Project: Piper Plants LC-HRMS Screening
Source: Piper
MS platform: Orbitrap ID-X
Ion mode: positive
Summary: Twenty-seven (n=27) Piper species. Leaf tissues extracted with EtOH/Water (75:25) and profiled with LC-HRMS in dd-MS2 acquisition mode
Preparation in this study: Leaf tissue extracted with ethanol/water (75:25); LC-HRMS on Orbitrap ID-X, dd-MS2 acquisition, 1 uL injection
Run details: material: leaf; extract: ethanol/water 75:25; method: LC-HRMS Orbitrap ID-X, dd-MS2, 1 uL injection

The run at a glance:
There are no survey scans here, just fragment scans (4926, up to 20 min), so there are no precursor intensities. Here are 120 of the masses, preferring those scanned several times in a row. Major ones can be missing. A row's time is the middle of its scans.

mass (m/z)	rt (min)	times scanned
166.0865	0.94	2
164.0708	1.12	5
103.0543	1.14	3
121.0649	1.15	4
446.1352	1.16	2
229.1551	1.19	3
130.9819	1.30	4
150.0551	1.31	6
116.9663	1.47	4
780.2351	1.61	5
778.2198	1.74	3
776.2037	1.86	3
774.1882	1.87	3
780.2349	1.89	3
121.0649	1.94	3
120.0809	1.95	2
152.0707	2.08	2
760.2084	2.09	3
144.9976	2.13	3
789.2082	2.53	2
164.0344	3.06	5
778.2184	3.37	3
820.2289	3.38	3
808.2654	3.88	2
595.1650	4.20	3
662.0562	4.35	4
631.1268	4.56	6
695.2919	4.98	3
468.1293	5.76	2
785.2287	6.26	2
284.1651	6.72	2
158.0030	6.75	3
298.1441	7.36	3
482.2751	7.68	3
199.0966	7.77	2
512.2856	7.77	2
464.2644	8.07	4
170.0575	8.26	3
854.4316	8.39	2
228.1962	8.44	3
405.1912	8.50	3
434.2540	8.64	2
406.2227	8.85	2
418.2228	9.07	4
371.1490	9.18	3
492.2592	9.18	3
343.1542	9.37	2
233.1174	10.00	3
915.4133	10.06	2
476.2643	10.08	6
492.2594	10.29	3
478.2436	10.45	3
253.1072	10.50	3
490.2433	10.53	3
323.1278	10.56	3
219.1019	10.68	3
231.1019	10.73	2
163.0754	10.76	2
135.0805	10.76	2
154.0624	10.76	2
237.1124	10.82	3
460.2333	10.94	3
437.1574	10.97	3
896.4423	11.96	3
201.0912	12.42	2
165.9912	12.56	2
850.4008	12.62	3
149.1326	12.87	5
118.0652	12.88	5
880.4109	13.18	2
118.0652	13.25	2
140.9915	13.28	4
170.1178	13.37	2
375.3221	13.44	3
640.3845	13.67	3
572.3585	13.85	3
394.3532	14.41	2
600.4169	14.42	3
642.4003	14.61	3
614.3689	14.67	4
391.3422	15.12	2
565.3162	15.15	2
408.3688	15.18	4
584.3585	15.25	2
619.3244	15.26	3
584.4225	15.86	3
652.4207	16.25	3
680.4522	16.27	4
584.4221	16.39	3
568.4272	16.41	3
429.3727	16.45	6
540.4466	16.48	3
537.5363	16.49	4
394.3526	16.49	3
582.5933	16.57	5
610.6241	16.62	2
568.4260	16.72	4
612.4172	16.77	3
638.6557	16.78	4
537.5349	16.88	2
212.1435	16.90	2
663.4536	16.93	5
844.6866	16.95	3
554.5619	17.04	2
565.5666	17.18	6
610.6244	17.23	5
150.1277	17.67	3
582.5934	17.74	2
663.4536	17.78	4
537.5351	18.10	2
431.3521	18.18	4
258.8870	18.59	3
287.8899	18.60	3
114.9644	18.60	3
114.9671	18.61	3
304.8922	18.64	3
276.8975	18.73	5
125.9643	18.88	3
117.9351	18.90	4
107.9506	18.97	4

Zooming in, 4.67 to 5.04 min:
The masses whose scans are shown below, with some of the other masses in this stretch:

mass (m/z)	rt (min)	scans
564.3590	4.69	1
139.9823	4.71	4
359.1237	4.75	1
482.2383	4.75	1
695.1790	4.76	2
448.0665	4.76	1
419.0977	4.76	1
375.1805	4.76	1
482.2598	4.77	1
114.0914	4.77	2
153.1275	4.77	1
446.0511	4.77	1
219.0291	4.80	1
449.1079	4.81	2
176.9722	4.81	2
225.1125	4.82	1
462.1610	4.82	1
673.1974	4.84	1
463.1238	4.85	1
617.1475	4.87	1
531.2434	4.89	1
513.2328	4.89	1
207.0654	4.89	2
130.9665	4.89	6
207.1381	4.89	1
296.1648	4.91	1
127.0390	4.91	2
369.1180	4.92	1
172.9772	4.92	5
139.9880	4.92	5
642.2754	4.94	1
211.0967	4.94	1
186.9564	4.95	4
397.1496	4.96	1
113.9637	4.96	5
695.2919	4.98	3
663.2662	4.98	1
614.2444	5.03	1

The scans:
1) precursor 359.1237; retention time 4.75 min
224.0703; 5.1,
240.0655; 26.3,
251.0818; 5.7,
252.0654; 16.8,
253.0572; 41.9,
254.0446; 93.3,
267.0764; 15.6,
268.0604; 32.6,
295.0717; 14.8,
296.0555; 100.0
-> C18H19N2O6+; most likely C18H18N2O6 as [M+H]+. No structure assigned.
Annotated peaks: 296.0555 C16H10NO5+; 295.0717 C16H11N2O4+; 268.0604 C15H10NO4+ (loss of C3H9NO2); 267.0764 C15H11N2O3+ (loss of C3H8O3); 254.0446 C14H8NO4+; 253.0572 C11H11NO6+•; 252.0654 C15H10NO3+; 251.0818 C15H11N2O2+; 240.0655 C14H10NO3+; 224.0703 C14H10NO2+

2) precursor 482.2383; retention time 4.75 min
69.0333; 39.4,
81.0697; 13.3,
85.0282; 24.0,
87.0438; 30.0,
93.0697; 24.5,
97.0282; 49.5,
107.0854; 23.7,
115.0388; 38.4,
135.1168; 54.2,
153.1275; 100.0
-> Tentative composition C24H36NO9+. Another ion of the same compound would help confirm this.
Annotated peaks: 153.1275 C10H17O+; 135.1168 C10H15+; 115.0388 C5H7O3+; 107.0854 C8H11+; 97.0282 C5H5O2+; 93.0697 C7H9+; 87.0438 C4H7O2+; 85.0282 C4H5O2+; 81.0697 C6H9+; 69.0333 C4H5O+

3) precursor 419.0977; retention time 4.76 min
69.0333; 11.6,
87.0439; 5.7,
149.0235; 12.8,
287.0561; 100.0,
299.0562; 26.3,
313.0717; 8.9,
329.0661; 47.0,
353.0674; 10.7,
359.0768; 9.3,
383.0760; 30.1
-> Ion formula C20H19O10+; adduct and structure open.

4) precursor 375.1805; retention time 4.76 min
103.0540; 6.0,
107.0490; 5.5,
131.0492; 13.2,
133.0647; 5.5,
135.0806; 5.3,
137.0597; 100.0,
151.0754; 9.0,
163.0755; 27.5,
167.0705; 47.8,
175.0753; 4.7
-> Ion formula C21H27O6+; adduct and structure open.
Structure candidates, most likely first: 0.18 COc1cc(CC(CO)C(CO)Cc2cc(OC)c(O)c(OC)c2)ccc1O as [M+H-H2O]+; 0.04 COc1cc(CC2COCC2Cc2cc(OC)c(O)c(OC)c2)ccc1O as [M+H]+ (in silico); 0.78 none of these
Annotated peaks: 175.0753 C11H11O2+; 167.0705 C9H11O3+; 163.0755 C10H11O2+; 151.0754 C9H11O2+; 137.0597 C8H9O2+; 135.0806 C9H11O+; 133.0647 C9H9O+; 131.0492 C9H7O+; 107.0490 C7H7O+; 103.0540 C8H7+

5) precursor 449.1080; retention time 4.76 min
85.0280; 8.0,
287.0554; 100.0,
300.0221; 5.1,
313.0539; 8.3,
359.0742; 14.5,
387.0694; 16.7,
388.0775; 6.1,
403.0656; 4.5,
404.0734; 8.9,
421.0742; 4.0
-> Ion formula C21H21O11+; adduct and structure open.
Annotated peaks: 403.0656 C19H15O10+ (loss of C2H6O); 287.0554 C15H11O6+; 85.0280 C4H5O2+

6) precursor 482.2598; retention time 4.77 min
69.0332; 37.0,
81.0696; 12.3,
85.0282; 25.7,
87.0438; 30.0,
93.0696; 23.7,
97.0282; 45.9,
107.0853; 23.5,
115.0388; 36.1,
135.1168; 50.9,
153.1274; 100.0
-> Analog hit: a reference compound | CC(O)C=CC1C(C)CC(OC2OC(COC3OCC(O)(CO)C3O)C(O)C(O)C2O)CC1(C)C | [M+NH4]+ | delta -42.0470 | -C3H6. Ion C21H40NO11+, neutral C21H36O11. The link is tentative.
Annotated peaks: 153.1274 C10H17O+; 135.1168 C10H15+; 115.0388 C5H7O3+; 107.0853 C8H11+; 97.0282 C5H5O2+; 93.0696 C7H9+; 87.0438 C4H7O2+; 85.0282 C4H5O2+; 81.0696 C6H9+; 69.0332 C4H5O+

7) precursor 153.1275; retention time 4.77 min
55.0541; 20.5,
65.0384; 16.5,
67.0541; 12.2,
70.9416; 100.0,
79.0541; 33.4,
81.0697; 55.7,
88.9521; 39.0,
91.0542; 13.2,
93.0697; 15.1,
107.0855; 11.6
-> C10H17O+; most likely C10H16O as [M+H]+. No structure assigned.
Structure candidates for C10H16O [M+H]+, most likely first: 0.08 Perillyl alcohol, C=C(C)C1CC=C(CO)CC1; 0.06 Pinocarveol, C=C1C(O)CC2CC1C2(C)C; 0.86 none of these
Annotated peaks: 107.0855 C8H11+ (loss of C2H6O); 93.0697 C7H9+ (loss of C3H8O); 91.0542 C7H7+; 81.0697 C6H9+ (loss of C4H8O); 79.0541 C6H7+ (loss of C4H10O); 67.0541 C5H7+ (loss of C5H10O); 65.0384 C5H5+ (loss of C5H12O); 55.0541 C4H7+ (loss of C6H10O)

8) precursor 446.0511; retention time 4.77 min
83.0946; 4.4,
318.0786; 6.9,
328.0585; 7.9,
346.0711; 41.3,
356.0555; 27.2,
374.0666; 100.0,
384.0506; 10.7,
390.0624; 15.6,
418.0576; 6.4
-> Tentative formulas, best first: C24H16NO4S2+ 0.09.

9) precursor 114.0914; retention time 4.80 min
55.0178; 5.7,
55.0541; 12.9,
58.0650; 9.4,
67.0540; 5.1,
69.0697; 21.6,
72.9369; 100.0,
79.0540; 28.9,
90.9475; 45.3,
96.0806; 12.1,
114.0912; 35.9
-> C6H12NO+; most likely C6H11NO as [M+H]+. No structure assigned. Much of the strong signal is not assigned to this ion.

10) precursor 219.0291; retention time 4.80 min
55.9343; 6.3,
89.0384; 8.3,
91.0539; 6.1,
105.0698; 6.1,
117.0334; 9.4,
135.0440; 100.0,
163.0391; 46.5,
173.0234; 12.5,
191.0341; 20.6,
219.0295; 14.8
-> Ion formula C11H7O5+; adduct and structure open.
Annotated peaks: 219.0295 C11H7O5+ precursor; 191.0341 C10H7O4+ (loss of CO); 163.0391 C9H7O3+ (loss of C2O2); 135.0440 C8H7O2+ (loss of C3O3); 117.0334 C8H5O+; 89.0384 C7H5+

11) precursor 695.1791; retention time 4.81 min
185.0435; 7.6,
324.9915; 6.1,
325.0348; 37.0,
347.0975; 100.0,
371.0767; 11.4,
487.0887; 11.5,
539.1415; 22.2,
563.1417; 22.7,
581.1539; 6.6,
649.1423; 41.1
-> Tentative composition C29H36NaO18+.
Annotated peaks: 487.0887 C14H24NaO17+; 371.0767 C19H15O8+; 347.0975 C14H19O10+; 325.0348 C17H9O7+; 185.0435 C8H9O5+

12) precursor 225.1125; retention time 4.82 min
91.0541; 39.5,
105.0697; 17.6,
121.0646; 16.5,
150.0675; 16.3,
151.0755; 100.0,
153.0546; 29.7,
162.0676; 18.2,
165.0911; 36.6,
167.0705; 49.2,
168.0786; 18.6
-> Ion formula C12H17O4+; adduct and structure open. Likely class: Benzene and substituted derivatives.
Annotated peaks: 168.0786 C9H12O3+•; 167.0705 C9H11O3+ (loss of C3H6O); 165.0911 C10H13O2+ (loss of C2H4O2); 162.0676 C10H10O2+•; 153.0546 C8H9O3+ (loss of C4H8O); 151.0755 C9H11O2+ (loss of C3H6O2); 150.0675 C9H10O2+•; 121.0646 C8H9O+; 105.0697 C8H9+; 91.0541 C7H7+

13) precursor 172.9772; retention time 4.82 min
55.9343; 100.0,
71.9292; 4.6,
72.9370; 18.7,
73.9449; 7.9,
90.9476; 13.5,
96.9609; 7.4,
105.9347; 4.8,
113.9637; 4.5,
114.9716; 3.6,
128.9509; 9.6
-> Reads as inorganic or metal-containing ion.

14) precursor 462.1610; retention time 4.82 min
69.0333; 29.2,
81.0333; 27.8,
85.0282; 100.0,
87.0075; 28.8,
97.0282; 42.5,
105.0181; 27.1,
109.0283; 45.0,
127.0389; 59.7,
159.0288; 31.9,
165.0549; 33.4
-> C19H28NO12+; most likely C19H24O12 as [M+NH4]+. No structure assigned.
Annotated peaks: 165.0549 C9H9O3+; 159.0288 C6H7O5+; 127.0389 C6H7O3+; 109.0283 C6H5O2+; 105.0181 C3H5O4+; 97.0282 C5H5O2+; 87.0075 C3H3O3+; 85.0282 C4H5O2+; 81.0333 C5H5O+; 69.0333 C4H5O+

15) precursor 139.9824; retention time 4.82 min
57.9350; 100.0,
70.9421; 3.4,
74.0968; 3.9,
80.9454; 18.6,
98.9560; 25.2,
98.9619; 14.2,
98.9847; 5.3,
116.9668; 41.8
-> Reads as inorganic or metal-containing ion.

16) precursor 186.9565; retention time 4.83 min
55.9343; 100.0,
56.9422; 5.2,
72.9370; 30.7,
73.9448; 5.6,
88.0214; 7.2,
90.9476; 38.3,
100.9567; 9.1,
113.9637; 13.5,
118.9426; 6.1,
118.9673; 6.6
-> Reads as inorganic or metal-containing ion.

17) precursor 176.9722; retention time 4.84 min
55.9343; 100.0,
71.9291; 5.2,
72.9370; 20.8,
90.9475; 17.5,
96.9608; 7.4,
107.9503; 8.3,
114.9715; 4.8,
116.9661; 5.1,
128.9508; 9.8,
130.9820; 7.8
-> Reads as inorganic or metal-containing ion.

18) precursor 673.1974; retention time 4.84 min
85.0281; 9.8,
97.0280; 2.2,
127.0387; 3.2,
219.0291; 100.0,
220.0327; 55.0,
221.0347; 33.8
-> Small ions: 85.0281 C4H5O2+.

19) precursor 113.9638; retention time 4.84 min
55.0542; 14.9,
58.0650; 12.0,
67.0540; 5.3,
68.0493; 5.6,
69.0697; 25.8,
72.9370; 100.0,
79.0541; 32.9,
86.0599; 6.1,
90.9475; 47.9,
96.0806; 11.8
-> Likely iron adduct ion: FeC2H4NO+.

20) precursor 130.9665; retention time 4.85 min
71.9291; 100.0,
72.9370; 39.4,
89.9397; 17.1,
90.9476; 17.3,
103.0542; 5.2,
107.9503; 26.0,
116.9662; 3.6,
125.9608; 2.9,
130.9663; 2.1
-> Reads as inorganic or metal-containing ion.

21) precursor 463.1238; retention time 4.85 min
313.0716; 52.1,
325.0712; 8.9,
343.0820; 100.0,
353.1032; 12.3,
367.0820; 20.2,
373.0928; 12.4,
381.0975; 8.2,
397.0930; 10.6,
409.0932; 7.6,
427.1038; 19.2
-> Ion formula C22H23O11+; adduct and structure open. Likely class: Flavonoids.
Annotated peaks: 381.0975 C21H17O7+; 367.0820 C20H15O7+; 343.0820 C18H15O7+; 325.0712 C18H13O6+

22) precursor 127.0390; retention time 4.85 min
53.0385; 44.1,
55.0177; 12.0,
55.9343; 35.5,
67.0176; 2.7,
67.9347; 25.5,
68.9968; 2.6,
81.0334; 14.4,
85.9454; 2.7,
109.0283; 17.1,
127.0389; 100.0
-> Ion formula C6H7O3+; adduct and structure open.
Annotated peaks: 127.0389 C6H7O3+ precursor; 109.0283 C6H5O2+ (loss of H2O); 81.0334 C5H5O+ (loss of CH2O2); 68.9968 C3HO2+ (loss of C3H6O); 67.0176 C4H3O+ (loss of C2H4O2); 55.0177 C3H3O+ (loss of C3H4O2); 53.0385 C4H5+ (loss of C2H2O3)

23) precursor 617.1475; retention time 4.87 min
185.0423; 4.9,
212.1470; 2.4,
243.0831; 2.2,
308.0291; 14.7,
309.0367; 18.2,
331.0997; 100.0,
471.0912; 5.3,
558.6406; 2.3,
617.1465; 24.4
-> [M+Na]+ of C27H30O15; probably kaempferol-3-O-rutinoside, CC1OC(OCC2OC(Oc3c(-c4ccc(O)cc4)oc4cc(O)cc(O)c4c3=O)C(O)C(O)C2O)C(O)C(O)C1O or a near isomer.
Annotated peaks: 617.1465 C27H30NaO15+ precursor; 471.0912 C23H19O11+; 331.0997 C12H20NaO9+; 309.0367 C15H10NaO6+; 308.0291 C15H9NaO6+•; 185.0423 C6H10NaO5+

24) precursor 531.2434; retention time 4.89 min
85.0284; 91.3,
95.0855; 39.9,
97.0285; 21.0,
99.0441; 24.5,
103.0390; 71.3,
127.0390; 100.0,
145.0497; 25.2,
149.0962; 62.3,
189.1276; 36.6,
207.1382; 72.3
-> Ion formula C25H39O12+; adduct and structure open.
Annotated peaks: 207.1382 C13H19O2+; 189.1276 C13H17O+; 149.0962 C10H13O+; 145.0497 C6H9O4+; 127.0390 C6H7O3+; 103.0390 C4H7O3+; 99.0441 C5H7O2+; 97.0285 C5H5O2+; 95.0855 C7H11+; 85.0284 C4H5O2+

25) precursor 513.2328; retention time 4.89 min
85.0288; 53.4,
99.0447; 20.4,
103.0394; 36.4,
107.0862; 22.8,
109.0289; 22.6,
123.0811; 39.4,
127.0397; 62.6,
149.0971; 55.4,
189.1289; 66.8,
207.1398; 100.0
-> Ion formula C25H37O11+; adduct and structure open. Another ion of the same compound would help confirm this.

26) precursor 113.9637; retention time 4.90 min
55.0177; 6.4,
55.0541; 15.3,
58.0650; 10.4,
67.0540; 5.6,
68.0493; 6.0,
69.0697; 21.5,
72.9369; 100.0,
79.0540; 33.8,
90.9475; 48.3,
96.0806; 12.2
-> Likely iron adduct ion: FeC2H4NO+.

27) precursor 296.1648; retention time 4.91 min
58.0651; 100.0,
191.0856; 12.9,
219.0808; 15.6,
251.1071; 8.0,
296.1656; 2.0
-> C19H22NO2+; most likely C19H22NO2 as [M]+. No structure assigned. Likely class: Aporphines.
Structure candidates for C19H22NO2 [M]+, most likely first: 0.14 COc1ccc2c(c1O)-c1cccc3c1C(C2)[N+](C)(C)CC3; 0.12 COc1cc2c3c(c1O)-c1ccccc1CC3[N+](C)(C)CC2 (in silico); 0.08 Annonamine, COc1c(O)cc2c3c1-c1ccccc1CC3[N+](C)(C)CC2; 0.66 none of these
Annotated peaks: 296.1656 C19H22NO2+ precursor; 251.1071 C17H15O2+ (loss of C2H7N); 219.0808 C16H11O+; 191.0856 C15H11+; 58.0651 C3H8N+

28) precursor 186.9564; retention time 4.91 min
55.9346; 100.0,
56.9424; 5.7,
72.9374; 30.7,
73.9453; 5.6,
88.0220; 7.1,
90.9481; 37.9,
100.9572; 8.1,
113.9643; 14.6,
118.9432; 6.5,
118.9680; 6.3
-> Reads as inorganic or metal-containing ion.

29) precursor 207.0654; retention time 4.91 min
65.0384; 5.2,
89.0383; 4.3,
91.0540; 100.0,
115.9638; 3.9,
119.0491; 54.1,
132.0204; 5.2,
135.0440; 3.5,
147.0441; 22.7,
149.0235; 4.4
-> Ion formula C11H11O4+; adduct and structure open. Likely class: Cinnamic acids and derivatives.
Annotated peaks: 149.0235 C8H5O3+ (loss of C3H6O); 147.0441 C9H7O2+ (loss of C2H4O2); 119.0491 C8H7O+ (loss of C3H4O3); 91.0540 C7H7+; 89.0383 C7H5+; 65.0384 C5H5+

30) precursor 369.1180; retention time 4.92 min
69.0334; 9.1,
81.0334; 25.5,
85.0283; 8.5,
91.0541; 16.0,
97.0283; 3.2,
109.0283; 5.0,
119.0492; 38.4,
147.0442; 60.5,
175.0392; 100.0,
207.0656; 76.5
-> Ion formula C17H21O9+; adduct and structure open. Likely class: Cinnamic acids and derivatives.
Annotated peaks: 207.0656 C11H11O4+; 175.0392 C10H7O3+; 147.0442 C9H7O2+; 119.0492 C8H7O+; 109.0283 C6H5O2+; 91.0541 C7H7+; 85.0283 C4H5O2+; 81.0334 C5H5O+; 69.0334 C4H5O+

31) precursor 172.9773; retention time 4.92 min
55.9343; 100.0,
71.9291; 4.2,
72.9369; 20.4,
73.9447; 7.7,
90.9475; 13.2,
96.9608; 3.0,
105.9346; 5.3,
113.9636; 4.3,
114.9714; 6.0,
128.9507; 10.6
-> Reads as inorganic or metal-containing ion.

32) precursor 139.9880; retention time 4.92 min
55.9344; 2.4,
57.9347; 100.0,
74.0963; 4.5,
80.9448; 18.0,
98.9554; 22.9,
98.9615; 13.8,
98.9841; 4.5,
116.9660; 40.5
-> Reads as inorganic or metal-containing ion.

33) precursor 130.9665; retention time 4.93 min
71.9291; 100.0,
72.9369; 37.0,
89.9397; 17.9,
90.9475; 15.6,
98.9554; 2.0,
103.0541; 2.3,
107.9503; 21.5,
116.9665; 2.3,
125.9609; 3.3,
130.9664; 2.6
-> Reads as inorganic or metal-containing ion.

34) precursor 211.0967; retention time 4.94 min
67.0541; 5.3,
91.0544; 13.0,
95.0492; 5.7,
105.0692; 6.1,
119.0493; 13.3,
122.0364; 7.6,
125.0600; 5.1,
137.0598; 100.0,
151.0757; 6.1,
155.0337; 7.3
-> Ion formula C11H15O4+; adduct and structure open. Likely class: Phenols.
Annotated peaks: 155.0337 C7H7O4+ (loss of C4H8); 151.0757 C9H11O2+ (loss of C2H4O2); 137.0598 C8H9O2+ (loss of C3H6O2); 125.0600 C7H9O2+ (loss of C4H6O2); 119.0493 C8H7O+ (loss of C3H8O3); 105.0692 C8H9+; 95.0492 C6H7O+; 91.0544 C7H7+; 67.0541 C5H7+

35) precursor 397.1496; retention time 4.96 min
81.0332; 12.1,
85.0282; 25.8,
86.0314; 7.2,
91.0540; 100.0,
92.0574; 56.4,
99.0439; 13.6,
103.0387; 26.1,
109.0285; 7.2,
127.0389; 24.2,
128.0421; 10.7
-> Ion formula C19H25O9+; adduct and structure open.
Annotated peaks: 127.0389 C6H7O3+; 109.0285 C6H5O2+; 103.0387 C4H7O3+; 99.0439 C5H7O2+; 91.0540 C7H7+; 85.0282 C4H5O2+; 81.0332 C5H5O+

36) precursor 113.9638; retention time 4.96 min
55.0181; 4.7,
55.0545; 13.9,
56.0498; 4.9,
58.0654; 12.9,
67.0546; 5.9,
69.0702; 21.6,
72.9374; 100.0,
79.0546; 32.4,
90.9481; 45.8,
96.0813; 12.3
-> Likely iron adduct ion: FeC2H4NO+.

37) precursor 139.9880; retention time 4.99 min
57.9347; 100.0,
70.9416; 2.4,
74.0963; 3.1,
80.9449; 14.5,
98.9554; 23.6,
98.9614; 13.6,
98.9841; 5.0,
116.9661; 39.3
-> Reads as inorganic or metal-containing ion.

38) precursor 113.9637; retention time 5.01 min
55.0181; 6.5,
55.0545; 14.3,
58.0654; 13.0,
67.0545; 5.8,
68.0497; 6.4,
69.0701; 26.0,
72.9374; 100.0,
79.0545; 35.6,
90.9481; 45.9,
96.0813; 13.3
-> Likely iron adduct ion: FeC2H4NO+.

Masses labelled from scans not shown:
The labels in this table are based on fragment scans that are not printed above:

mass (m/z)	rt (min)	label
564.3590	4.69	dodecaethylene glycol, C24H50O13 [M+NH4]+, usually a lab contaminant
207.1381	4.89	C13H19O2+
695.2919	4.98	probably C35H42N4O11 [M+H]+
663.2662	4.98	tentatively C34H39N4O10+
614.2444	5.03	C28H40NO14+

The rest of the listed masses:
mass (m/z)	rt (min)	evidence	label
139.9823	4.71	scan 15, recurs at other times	probably an inorganic or metal-containing ion (perhaps background, or a peak's tail)
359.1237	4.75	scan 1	probably C18H18N2O6 [M+H]+
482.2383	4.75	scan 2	tentatively C24H36NO9+
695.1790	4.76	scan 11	tentatively C29H36NaO18+
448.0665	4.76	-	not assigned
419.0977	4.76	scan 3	probably C20H19O10+
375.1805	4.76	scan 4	C21H27O6+
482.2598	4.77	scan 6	probably C21H36O11 [M+NH4]+
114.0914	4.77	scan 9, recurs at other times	probably C6H11NO [M+H]+ (the spectrum may be mixed) (perhaps background, or a peak's tail)
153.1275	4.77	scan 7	probably C10H16O [M+H]+
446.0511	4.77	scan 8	not assigned
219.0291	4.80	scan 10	C11H7O5+
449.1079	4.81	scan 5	C21H21O11+
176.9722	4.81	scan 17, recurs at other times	probably an inorganic or metal-containing ion (perhaps background, or a peak's tail)
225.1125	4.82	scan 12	C12H17O4+
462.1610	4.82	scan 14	probably C19H24O12 [M+NH4]+
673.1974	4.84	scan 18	not assigned
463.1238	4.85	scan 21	C22H23O11+
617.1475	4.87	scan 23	likely kaempferol-3-O-rutinoside or an isomer, C27H30O15 [M+Na]+
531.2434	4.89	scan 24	C25H39O12+
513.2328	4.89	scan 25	probably C25H37O11+
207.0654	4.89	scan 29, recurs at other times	C11H11O4+ (perhaps background, or a peak's tail)
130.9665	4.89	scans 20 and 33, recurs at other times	probably an inorganic or metal-containing ion (perhaps background, or a peak's tail)
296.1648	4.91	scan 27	probably C19H22NO2 [M]+
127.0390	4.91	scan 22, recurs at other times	C6H7O3+ (perhaps background, or a peak's tail)
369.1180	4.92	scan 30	C17H21O9+
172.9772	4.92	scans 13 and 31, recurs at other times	probably an inorganic or metal-containing ion (perhaps background, or a peak's tail)
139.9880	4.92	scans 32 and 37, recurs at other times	probably an inorganic or metal-containing ion (perhaps background, or a peak's tail)
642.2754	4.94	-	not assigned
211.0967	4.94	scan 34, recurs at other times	C11H15O4+ (perhaps background, or a peak's tail)
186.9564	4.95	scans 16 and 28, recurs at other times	probably an inorganic or metal-containing ion (perhaps background, or a peak's tail)
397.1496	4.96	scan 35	C19H25O9+
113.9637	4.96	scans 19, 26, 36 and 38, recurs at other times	probably an iron adduct ion (perhaps background, or a peak's tail)